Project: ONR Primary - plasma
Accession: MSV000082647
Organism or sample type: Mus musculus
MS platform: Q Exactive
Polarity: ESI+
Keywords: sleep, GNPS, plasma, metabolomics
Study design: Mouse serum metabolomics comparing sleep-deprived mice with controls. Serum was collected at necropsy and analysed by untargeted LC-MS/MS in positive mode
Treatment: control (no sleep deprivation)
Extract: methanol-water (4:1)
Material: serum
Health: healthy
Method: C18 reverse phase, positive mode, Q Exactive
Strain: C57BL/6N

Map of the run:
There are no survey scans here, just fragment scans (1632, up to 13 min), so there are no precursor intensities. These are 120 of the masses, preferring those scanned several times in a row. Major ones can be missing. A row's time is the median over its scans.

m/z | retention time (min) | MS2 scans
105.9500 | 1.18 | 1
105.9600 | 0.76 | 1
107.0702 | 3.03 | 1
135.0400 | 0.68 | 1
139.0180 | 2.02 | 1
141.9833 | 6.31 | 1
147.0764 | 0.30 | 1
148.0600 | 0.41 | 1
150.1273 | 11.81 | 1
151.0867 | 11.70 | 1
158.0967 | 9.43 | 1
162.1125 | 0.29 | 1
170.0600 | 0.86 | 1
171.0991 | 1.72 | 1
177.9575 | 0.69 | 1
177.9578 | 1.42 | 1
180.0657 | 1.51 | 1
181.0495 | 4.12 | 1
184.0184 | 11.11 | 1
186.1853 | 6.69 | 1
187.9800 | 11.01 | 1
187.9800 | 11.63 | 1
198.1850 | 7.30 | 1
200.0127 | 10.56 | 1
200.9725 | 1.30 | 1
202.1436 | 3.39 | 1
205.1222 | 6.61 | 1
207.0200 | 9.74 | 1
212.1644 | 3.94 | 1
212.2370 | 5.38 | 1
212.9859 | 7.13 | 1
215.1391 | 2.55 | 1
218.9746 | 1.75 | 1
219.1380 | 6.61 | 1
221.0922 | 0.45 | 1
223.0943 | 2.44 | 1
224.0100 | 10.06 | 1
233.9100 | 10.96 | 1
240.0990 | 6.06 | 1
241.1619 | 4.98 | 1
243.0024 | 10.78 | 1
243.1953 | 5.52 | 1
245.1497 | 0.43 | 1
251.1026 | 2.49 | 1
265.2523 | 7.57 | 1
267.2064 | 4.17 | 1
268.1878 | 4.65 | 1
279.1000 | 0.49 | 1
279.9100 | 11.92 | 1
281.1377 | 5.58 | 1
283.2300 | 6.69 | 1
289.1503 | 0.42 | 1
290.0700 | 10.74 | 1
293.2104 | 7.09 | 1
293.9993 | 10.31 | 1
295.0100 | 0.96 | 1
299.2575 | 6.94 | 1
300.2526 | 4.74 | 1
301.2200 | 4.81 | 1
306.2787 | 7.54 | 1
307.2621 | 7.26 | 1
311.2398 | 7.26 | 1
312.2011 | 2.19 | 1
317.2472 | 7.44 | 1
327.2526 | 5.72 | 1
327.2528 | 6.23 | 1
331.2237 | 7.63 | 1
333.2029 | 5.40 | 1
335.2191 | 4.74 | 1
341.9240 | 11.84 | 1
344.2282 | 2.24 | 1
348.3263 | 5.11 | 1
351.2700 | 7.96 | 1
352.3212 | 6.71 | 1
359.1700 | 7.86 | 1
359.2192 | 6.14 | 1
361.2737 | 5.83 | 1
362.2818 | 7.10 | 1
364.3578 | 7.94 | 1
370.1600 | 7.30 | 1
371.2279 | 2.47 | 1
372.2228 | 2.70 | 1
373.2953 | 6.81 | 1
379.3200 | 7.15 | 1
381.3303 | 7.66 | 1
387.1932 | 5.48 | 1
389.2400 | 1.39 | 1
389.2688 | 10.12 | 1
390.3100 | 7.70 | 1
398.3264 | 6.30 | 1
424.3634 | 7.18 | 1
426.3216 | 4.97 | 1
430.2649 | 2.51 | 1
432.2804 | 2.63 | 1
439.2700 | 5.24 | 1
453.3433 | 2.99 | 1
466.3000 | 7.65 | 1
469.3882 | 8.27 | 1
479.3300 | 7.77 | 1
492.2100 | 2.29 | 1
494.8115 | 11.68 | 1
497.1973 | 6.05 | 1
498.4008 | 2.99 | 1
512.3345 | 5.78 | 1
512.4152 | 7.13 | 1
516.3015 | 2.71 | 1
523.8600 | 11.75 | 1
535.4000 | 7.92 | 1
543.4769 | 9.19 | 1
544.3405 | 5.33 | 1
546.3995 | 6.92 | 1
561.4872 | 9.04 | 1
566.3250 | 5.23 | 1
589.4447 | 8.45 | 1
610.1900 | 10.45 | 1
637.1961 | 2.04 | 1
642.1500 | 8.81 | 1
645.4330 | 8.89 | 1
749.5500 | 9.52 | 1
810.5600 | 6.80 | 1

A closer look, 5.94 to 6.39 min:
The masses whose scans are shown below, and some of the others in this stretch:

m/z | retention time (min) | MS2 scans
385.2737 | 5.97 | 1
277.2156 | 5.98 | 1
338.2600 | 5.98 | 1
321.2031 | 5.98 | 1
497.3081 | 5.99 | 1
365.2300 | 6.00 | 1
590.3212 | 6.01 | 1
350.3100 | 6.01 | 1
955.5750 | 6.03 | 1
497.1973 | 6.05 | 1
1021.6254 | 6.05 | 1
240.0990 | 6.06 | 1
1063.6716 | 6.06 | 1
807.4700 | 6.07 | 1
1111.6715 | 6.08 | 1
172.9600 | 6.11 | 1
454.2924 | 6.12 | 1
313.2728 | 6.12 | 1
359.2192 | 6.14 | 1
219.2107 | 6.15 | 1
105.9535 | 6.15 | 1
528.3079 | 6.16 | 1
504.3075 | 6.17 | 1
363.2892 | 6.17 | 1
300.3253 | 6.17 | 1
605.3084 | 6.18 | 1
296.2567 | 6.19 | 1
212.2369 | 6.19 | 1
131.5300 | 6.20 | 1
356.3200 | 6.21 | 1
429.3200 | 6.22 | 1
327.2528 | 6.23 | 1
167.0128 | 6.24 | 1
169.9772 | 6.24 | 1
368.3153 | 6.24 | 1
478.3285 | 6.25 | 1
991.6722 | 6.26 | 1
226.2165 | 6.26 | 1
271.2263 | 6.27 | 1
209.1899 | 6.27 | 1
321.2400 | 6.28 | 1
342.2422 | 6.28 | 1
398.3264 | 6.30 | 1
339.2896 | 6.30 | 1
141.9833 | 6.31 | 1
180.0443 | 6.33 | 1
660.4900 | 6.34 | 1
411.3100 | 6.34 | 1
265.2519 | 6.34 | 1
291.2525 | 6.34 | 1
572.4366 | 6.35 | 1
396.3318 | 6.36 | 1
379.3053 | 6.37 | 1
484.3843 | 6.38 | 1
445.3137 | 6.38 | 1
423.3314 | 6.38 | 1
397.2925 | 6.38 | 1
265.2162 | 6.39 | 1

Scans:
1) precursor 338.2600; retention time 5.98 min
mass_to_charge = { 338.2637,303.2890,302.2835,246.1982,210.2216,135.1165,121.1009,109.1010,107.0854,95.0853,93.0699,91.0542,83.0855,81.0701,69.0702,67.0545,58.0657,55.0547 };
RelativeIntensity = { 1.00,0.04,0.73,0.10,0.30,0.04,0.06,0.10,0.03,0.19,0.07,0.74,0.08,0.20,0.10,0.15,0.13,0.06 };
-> Neutral losses: HCl to 302.2835. By mass alone: 135.1165 C10H15+, 121.1009 C9H13+, 109.1010 C8H13+, 95.0853 C7H11+, 93.0699 C7H9+, 91.0542 C7H7+, 83.0855 C6H11+, 81.0701 C6H9+, 69.0702 C5H9+, 67.0545 C5H7+, 58.0657 C3H8N+, 55.0547 C4H7+.

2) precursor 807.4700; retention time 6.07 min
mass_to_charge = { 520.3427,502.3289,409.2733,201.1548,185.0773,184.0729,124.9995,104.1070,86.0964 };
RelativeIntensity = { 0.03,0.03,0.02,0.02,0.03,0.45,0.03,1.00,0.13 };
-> By mass alone: 104.1070 C5H14NO+, 86.0964 C5H12N+.

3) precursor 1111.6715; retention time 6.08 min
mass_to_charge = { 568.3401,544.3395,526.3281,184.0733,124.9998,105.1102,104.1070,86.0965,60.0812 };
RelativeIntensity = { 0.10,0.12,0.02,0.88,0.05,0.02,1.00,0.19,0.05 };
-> By mass alone: 104.1070 C5H14NO+, 86.0965 C5H12N+, 60.0812 C3H10N+.

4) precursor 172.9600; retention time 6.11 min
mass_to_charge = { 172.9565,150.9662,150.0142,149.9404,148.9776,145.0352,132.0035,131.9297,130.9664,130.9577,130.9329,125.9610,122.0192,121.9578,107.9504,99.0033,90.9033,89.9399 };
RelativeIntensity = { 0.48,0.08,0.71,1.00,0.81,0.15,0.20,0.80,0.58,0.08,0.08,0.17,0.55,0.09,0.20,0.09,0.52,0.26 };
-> Reads as inorganic or metal-containing ion. Estimated probability 0.80.

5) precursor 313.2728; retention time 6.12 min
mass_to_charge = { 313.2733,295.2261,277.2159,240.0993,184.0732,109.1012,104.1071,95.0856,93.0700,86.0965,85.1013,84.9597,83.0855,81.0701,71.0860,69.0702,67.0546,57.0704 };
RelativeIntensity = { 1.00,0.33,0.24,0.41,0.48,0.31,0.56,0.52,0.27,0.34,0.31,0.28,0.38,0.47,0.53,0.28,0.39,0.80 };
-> By mass alone: 109.1012 C8H13+, 104.1071 C5H14NO+, 95.0856 C7H11+, 93.0700 C7H9+, 86.0965 C5H12N+, 85.1013 C6H13+, 83.0855 C6H11+, 81.0701 C6H9+, 71.0860 C5H11+, 69.0702 C5H9+, 67.0546 C5H7+, 57.0704 C4H9+.

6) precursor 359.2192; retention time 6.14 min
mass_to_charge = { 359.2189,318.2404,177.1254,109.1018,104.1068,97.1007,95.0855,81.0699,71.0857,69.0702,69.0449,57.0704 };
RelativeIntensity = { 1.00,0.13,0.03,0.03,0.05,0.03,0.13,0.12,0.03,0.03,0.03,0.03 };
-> Best ion formula, uncertain: C20H32NaO4+. Estimated probability 0.85.
Structure candidates for C20H32O4 [M+Na]+, most likely first:
  6-heptyl-4-hydroxy-3-octanoylpyran-2-one, CCCCCCCC(=O)c1c(O)cc(CCCCCCC)oc1=O, p=0.13
  4-hydroxy-6-(13-methyl-2-oxotetradecyl)pyran-2-one, CC(C)CCCCCCCCCCC(=O)Cc1cc(O)cc(=O)o1, p=0.07
  none of these, p=0.80
Annotated peaks:
  57.0704 C4H9+
  69.0702 C5H9+
  71.0857 C5H11+
  81.0699 C6H9+
  95.0855 C7H11+
  97.1007 C7H13+
  109.1018 C8H13+
  177.1254 C10H18NaO+
  359.2189 precursor

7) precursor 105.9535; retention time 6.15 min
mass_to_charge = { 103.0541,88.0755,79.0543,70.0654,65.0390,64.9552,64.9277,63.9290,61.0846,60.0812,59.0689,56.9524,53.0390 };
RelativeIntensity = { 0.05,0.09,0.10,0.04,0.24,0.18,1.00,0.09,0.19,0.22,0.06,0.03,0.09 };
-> No confident match or formula.

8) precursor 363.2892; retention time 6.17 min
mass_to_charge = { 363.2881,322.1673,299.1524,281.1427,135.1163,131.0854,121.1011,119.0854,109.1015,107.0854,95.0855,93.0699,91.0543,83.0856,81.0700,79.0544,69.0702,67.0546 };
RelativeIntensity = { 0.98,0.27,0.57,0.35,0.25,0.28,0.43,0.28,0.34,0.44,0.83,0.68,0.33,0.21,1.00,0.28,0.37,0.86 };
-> C23H39O3+; most likely C23H40O4 as [M+H-H2O]+. No structure assigned. Estimated probability 0.74.
Annotated peaks:
  67.0546 C5H7+
  69.0702 C5H9+
  79.0544 C6H7+
  81.0700 C6H9+
  83.0856 C6H11+
  91.0543 C7H7+
  93.0699 C7H9+
  95.0855 C7H11+
  107.0854 C8H11+
  109.1015 C8H13+
  119.0854 C9H11+
  121.1011 C9H13+
  131.0854 C10H11+
  135.1163 C10H15+
  363.2881 precursor

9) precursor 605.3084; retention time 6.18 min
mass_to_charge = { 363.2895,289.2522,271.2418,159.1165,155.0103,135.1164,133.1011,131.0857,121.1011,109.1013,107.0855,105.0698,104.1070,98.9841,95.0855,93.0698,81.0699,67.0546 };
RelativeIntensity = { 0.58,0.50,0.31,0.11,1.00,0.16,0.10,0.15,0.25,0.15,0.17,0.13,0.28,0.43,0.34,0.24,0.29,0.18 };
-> Best ion formula, uncertain: C29H50O11P+. Estimated probability 0.71.
Annotated peaks:
  67.0546 C5H7+
  81.0699 C6H9+
  93.0698 C7H9+
  95.0855 C7H11+
  98.9841 H4O4P+
  105.0698 C8H9+
  107.0855 C8H11+
  109.1013 C8H13+
  121.1011 C9H13+
  131.0857 C10H11+
  133.1011 C10H13+
  135.1164 C10H15+
  155.0103 C3H8O5P+
  159.1165 C12H15+
  271.2418 C20H31+
  289.2522 C20H33O+
  363.2895 C23H39O3+

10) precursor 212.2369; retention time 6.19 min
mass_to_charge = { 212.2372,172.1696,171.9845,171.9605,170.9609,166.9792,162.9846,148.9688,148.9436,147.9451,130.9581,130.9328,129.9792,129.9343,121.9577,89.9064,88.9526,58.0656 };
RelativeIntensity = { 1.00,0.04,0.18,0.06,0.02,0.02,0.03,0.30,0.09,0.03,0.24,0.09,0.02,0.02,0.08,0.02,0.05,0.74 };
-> Composition C14H30N+; not identified further.

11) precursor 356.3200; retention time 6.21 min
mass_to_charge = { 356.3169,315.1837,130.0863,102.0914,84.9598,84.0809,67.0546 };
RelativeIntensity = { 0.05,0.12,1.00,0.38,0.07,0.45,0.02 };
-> By mass alone: 130.0863 C6H12NO2+, 102.0914 C5H12NO+, 84.0809 C5H10N+.

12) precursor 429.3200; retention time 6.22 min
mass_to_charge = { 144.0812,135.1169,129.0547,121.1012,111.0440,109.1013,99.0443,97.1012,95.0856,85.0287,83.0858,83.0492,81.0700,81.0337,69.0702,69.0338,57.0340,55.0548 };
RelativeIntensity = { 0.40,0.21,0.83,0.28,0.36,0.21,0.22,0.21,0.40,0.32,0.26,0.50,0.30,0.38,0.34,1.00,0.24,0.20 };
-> Tentatively Sorbitan monooleate, CCCCCCCCC=CCCCCCCCC(=O)OCC(O)C1OCC(O)C1O or a related isomer (C24H44O6, [M+H]+). Estimated probability 0.52. Class: Fatty Acyls.
Structure candidates for C24H44O6 [M+H]+, most likely first:
  Sorbitan monooleate, CCCCCCCCC=CCCCCCCCC(=O)OCC(O)C1OCC(O)C1O, p=0.38
  CCCCCCCCC=CCCCCCCCC(=O)OC(CO)C1OCC(O)C1O, p=0.05
  none of these, p=0.57
Annotated peaks:
  55.0548 C4H7+
  57.0340 C3H5O+
  69.0338 C4H5O+
  69.0702 C5H9+
  81.0337 C5H5O+
  81.0700 C6H9+
  83.0492 C5H7O+
  83.0858 C6H11+
  85.0287 C4H5O2+
  95.0856 C7H11+
  97.1012 C7H13+
  99.0443 C5H7O2+
  109.1013 C8H13+
  111.0440 C6H7O2+
  121.1012 C9H13+
  129.0547 C6H9O3+
  135.1169 C10H15+

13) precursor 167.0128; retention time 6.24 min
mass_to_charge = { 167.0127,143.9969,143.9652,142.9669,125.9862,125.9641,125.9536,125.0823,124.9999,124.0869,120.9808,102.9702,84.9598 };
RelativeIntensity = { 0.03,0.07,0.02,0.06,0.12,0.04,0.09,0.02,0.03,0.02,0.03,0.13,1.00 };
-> Reads as inorganic or metal-containing ion. Estimated probability 0.80.

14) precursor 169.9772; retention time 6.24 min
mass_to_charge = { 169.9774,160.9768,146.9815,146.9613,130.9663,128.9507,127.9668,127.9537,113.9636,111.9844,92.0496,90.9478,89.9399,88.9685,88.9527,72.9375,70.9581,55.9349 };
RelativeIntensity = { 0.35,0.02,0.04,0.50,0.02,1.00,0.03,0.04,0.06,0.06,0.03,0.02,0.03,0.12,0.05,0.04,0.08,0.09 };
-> Reads as inorganic or metal-containing ion. Estimated probability 0.80.

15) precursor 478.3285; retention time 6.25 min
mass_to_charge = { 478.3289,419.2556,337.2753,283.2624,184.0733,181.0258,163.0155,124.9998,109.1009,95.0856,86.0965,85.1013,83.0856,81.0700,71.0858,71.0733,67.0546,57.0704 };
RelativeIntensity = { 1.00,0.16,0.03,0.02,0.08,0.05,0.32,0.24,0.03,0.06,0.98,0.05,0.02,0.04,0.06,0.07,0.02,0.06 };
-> Probably LPC 16:0, C24H50NO7P, as [M+H-H2O]+. Estimated probability 0.82.
Annotated peaks:
  57.0704 C4H9+
  71.0858 C5H11+
  85.1013 C6H13+
  86.0965 C5H12N+
  95.0856 C7H11+
  124.9998 C2H6O4P+
  163.0155 C5H8O4P+
  181.0258 C5H10O5P+
  184.0733 C5H15NO4P+
  419.2556 C21H40O6P+
  478.3289 precursor

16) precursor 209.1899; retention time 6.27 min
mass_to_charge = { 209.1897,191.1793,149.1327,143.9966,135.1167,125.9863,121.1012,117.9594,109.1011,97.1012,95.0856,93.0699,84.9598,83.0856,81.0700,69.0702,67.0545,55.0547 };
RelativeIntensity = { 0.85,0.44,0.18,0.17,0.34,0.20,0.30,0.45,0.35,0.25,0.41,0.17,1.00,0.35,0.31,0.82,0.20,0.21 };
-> Composition C14H25O+; not identified further. Estimated probability 1.00.
Annotated peaks:
  55.0547 C4H7+
  67.0545 C5H7+
  69.0702 C5H9+
  81.0700 C6H9+
  83.0856 C6H11+
  93.0699 C7H9+
  95.0856 C7H11+
  97.1012 C7H13+
  109.1011 C8H13+
  121.1012 C9H13+
  135.1167 C10H15+
  149.1327 C11H17+
  191.1793 C14H23+
  209.1897 precursor

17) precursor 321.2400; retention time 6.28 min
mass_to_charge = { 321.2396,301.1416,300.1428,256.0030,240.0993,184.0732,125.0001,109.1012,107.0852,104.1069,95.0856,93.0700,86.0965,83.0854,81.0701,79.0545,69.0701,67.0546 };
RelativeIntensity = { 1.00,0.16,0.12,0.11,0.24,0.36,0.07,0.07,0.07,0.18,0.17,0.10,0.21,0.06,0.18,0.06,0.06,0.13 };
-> By mass alone: 109.1012 C8H13+, 107.0852 C8H11+, 104.1069 C5H14NO+, 95.0856 C7H11+, 93.0700 C7H9+, 86.0965 C5H12N+, 83.0854 C6H11+, 81.0701 C6H9+, 79.0545 C6H7+, 69.0701 C5H9+, 67.0546 C5H7+.

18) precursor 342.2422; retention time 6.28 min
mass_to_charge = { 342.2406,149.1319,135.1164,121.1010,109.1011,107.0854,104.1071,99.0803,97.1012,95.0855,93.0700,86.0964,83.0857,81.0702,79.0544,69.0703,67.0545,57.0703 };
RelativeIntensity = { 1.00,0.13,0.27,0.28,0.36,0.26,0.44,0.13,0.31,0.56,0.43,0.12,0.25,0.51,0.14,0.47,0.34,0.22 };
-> Candidate ion formulas, none certain: C22H32NO2+, score 0.90. If C22H32NO2+: peaks explained: 149.1319 C11H17+, 135.1164 C10H15+, 121.1010 C9H13+, 109.1011 C8H13+, 107.0854 C8H11+, 104.1071 C5H14NO+, 99.0803 C6H11O+, 97.1012 C7H13+, 95.0855 C7H11+, 93.0700 C7H9+, 86.0964 C5H12N+, 83.0857 C6H11+, 81.0702 C6H9+, 79.0544 C6H7+, 69.0703 C5H9+, 67.0545 C5H7+, 57.0703 C4H9+.

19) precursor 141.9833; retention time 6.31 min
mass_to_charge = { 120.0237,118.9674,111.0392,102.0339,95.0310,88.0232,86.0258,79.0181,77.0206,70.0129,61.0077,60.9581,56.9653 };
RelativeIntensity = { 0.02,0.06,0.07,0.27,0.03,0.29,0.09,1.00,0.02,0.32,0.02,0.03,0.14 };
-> By mass alone: 79.0181 C5H3O+.

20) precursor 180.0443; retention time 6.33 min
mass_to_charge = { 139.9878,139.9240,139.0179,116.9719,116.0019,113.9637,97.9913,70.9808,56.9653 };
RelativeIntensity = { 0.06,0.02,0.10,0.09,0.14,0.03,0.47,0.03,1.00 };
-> Probably not a sample metabolite as such: calcium adduct ion, CaC6H10N3O+. Estimated probability 0.94.

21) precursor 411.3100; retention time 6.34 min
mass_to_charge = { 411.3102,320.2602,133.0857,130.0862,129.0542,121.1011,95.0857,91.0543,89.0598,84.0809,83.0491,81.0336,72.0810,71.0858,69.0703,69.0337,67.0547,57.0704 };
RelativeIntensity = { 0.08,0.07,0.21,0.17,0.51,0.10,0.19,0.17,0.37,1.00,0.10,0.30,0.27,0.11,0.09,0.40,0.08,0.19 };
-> By mass alone: 133.0857 C6H13O3+, 130.0862 C6H12NO2+, 121.1011 C9H13+, 95.0857 C7H11+, 91.0543 C7H7+, 89.0598 C4H9O2+, 84.0809 C5H10N+, 83.0491 C5H7O+, 81.0336 C5H5O+, 72.0810 C4H10N+, 71.0858 C5H11+, 69.0703 C5H9+, 69.0337 C4H5O+, 67.0547 C5H7+, 57.0704 C4H9+.

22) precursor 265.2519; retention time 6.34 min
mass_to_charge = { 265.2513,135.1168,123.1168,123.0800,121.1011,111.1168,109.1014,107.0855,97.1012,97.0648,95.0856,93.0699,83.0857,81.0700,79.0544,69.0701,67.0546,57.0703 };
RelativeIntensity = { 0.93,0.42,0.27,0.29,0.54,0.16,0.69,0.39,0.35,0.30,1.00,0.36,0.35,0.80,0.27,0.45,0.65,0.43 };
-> Composition C18H33O+; not identified further. Estimated probability 1.00. Class: Fatty Acyls.
Annotated peaks:
  57.0703 C4H9+
  67.0546 C5H7+
  69.0701 C5H9+
  79.0544 C6H7+
  81.0700 C6H9+
  83.0857 C6H11+
  93.0699 C7H9+
  95.0856 C7H11+
  97.0648 C6H9O+
  97.1012 C7H13+
  107.0855 C8H11+
  109.1014 C8H13+
  111.1168 C8H15+
  121.1011 C9H13+
  123.0800 C8H11O+
  123.1168 C9H15+
  135.1168 C10H15+
  265.2513 precursor

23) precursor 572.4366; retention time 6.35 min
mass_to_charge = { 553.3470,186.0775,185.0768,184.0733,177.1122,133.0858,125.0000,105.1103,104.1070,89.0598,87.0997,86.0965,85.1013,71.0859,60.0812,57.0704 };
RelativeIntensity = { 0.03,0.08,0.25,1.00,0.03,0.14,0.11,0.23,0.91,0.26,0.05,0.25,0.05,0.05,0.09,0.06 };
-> By mass alone: 133.0858 C6H13O3+, 104.1070 C5H14NO+, 89.0598 C4H9O2+, 86.0965 C5H12N+, 60.0812 C3H10N+, 57.0704 C4H9+.

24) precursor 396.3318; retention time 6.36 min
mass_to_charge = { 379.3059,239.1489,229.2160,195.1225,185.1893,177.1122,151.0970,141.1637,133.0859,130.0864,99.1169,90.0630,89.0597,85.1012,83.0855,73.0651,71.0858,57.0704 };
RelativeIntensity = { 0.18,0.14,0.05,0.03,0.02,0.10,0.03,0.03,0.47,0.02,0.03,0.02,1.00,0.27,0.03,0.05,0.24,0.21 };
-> Tentatively 2-[2-[2-[2-(2-decoxyethoxy)ethoxy]ethoxy]ethoxy]ethanol, CCCCCCCCCCOCCOCCOCCOCCOCCO or a related isomer (C20H42O6, [M+NH4]+). Estimated probability 0.53. Class: Organooxygen compounds.
Annotated peaks:
  57.0704 C4H9+
  71.0858 C5H11+
  73.0651 C4H9O+
  85.1012 C6H13+
  89.0597 C4H9O2+
  133.0859 C6H13O3+
  177.1122 C8H17O4+
  239.1489 C10H23O6+
  379.3059 C20H43O6+

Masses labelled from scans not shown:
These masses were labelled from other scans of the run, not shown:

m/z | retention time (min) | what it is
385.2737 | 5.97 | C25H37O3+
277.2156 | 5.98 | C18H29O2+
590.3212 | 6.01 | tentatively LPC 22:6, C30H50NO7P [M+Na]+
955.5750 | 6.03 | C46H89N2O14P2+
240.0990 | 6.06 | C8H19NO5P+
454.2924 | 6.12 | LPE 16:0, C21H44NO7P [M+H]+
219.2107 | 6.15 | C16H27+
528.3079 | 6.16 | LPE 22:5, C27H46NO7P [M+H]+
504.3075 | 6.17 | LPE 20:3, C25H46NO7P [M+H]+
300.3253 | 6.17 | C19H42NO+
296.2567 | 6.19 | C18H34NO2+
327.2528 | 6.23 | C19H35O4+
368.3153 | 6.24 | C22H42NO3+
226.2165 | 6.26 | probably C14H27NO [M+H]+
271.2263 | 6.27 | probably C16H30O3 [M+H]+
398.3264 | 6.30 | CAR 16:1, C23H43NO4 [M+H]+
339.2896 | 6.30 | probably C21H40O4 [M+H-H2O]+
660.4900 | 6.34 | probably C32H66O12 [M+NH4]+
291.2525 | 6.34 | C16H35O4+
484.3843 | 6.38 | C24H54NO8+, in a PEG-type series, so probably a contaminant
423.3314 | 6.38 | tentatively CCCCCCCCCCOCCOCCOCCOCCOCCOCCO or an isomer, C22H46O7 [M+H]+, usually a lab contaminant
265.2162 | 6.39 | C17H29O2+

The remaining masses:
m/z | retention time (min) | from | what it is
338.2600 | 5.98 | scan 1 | no label
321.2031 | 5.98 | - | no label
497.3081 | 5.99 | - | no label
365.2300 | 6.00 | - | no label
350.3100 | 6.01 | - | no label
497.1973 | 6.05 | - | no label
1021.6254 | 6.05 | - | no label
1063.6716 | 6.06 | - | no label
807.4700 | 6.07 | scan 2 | no label
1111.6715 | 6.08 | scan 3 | no label
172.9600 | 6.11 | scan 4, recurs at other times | probably an inorganic or metal-containing ion (perhaps background, or a peak's tail)
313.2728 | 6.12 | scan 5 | no label
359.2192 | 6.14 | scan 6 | tentatively C20H32NaO4+
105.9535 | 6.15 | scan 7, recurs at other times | no label (perhaps background, or a peak's tail)
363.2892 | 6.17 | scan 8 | probably C23H40O4 [M+H-H2O]+
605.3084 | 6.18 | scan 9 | tentatively C29H50O11P+
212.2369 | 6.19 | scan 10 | probably C14H30N+
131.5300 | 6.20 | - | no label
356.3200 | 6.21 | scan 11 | no label
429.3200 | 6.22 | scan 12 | tentatively Sorbitan monooleate or an isomer, C24H44O6 [M+H]+, usually a lab contaminant
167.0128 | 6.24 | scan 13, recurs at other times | probably an inorganic or metal-containing ion (perhaps background, or a peak's tail)
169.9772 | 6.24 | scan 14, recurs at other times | probably an inorganic or metal-containing ion (perhaps background, or a peak's tail)
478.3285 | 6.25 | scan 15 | likely LPC 16:0, C24H50NO7P [M+H-H2O]+
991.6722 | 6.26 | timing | probably [2M+H]+ of the molecule that gives 478.3285 (likely LPC 16:0)
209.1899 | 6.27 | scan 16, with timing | probably [M+H-NH3]+ of the molecule that gives 226.2165 (C14H27NO)
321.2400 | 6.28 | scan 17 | no label
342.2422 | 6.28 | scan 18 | no label
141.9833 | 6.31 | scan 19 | no label
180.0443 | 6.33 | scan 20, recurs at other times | probably a calcium adduct ion (perhaps background, or a peak's tail)
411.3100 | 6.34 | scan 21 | no label
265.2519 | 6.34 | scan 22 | C18H33O+
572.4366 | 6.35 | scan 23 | no label
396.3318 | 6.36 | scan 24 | tentatively 2-[2-[2-[2-(2-decoxyethoxy)ethoxy]ethoxy]ethoxy]ethanol or an isomer, C20H42O6 [M+NH4]+, usually a lab contaminant
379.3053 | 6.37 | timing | probably [M+H]+ of the molecule that gives 396.3318 (C20H42O6), usually a lab contaminant
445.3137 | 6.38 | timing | probably [M+Na]+ of the molecule that gives 423.3314 (tentatively CCCCCCCCCCOCCOCCOCCOCCOCCOCCO or an isomer), usually a lab contaminant
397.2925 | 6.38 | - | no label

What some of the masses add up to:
- At 6.25 min, 2 masses probably come from one molecule, likely LPC 16:0 (C24H50NO7P): 478.3285 [M+H-H2O]+ and 991.6722 [2M+H]+.
- At 6.26 min, 2 masses probably come from one molecule, C14H27NO: 226.2165 [M+H]+ and 209.1899 [M+H-NH3]+.
- At 6.36 min, 2 masses probably come from one molecule, tentatively 2-[2-[2-[2-(2-decoxyethoxy)ethoxy]ethoxy]ethoxy]ethanol or an isomer (C20H42O6), usually a lab contaminant: 396.3318 [M+NH4]+ and 379.3053 [M+H]+.
- At 6.38 min, 2 masses probably come from one molecule, tentatively CCCCCCCCCCOCCOCCOCCOCCOCCOCCO or an isomer (C22H46O7), usually a lab contaminant: 423.3314 [M+H]+ and 445.3137 [M+Na]+.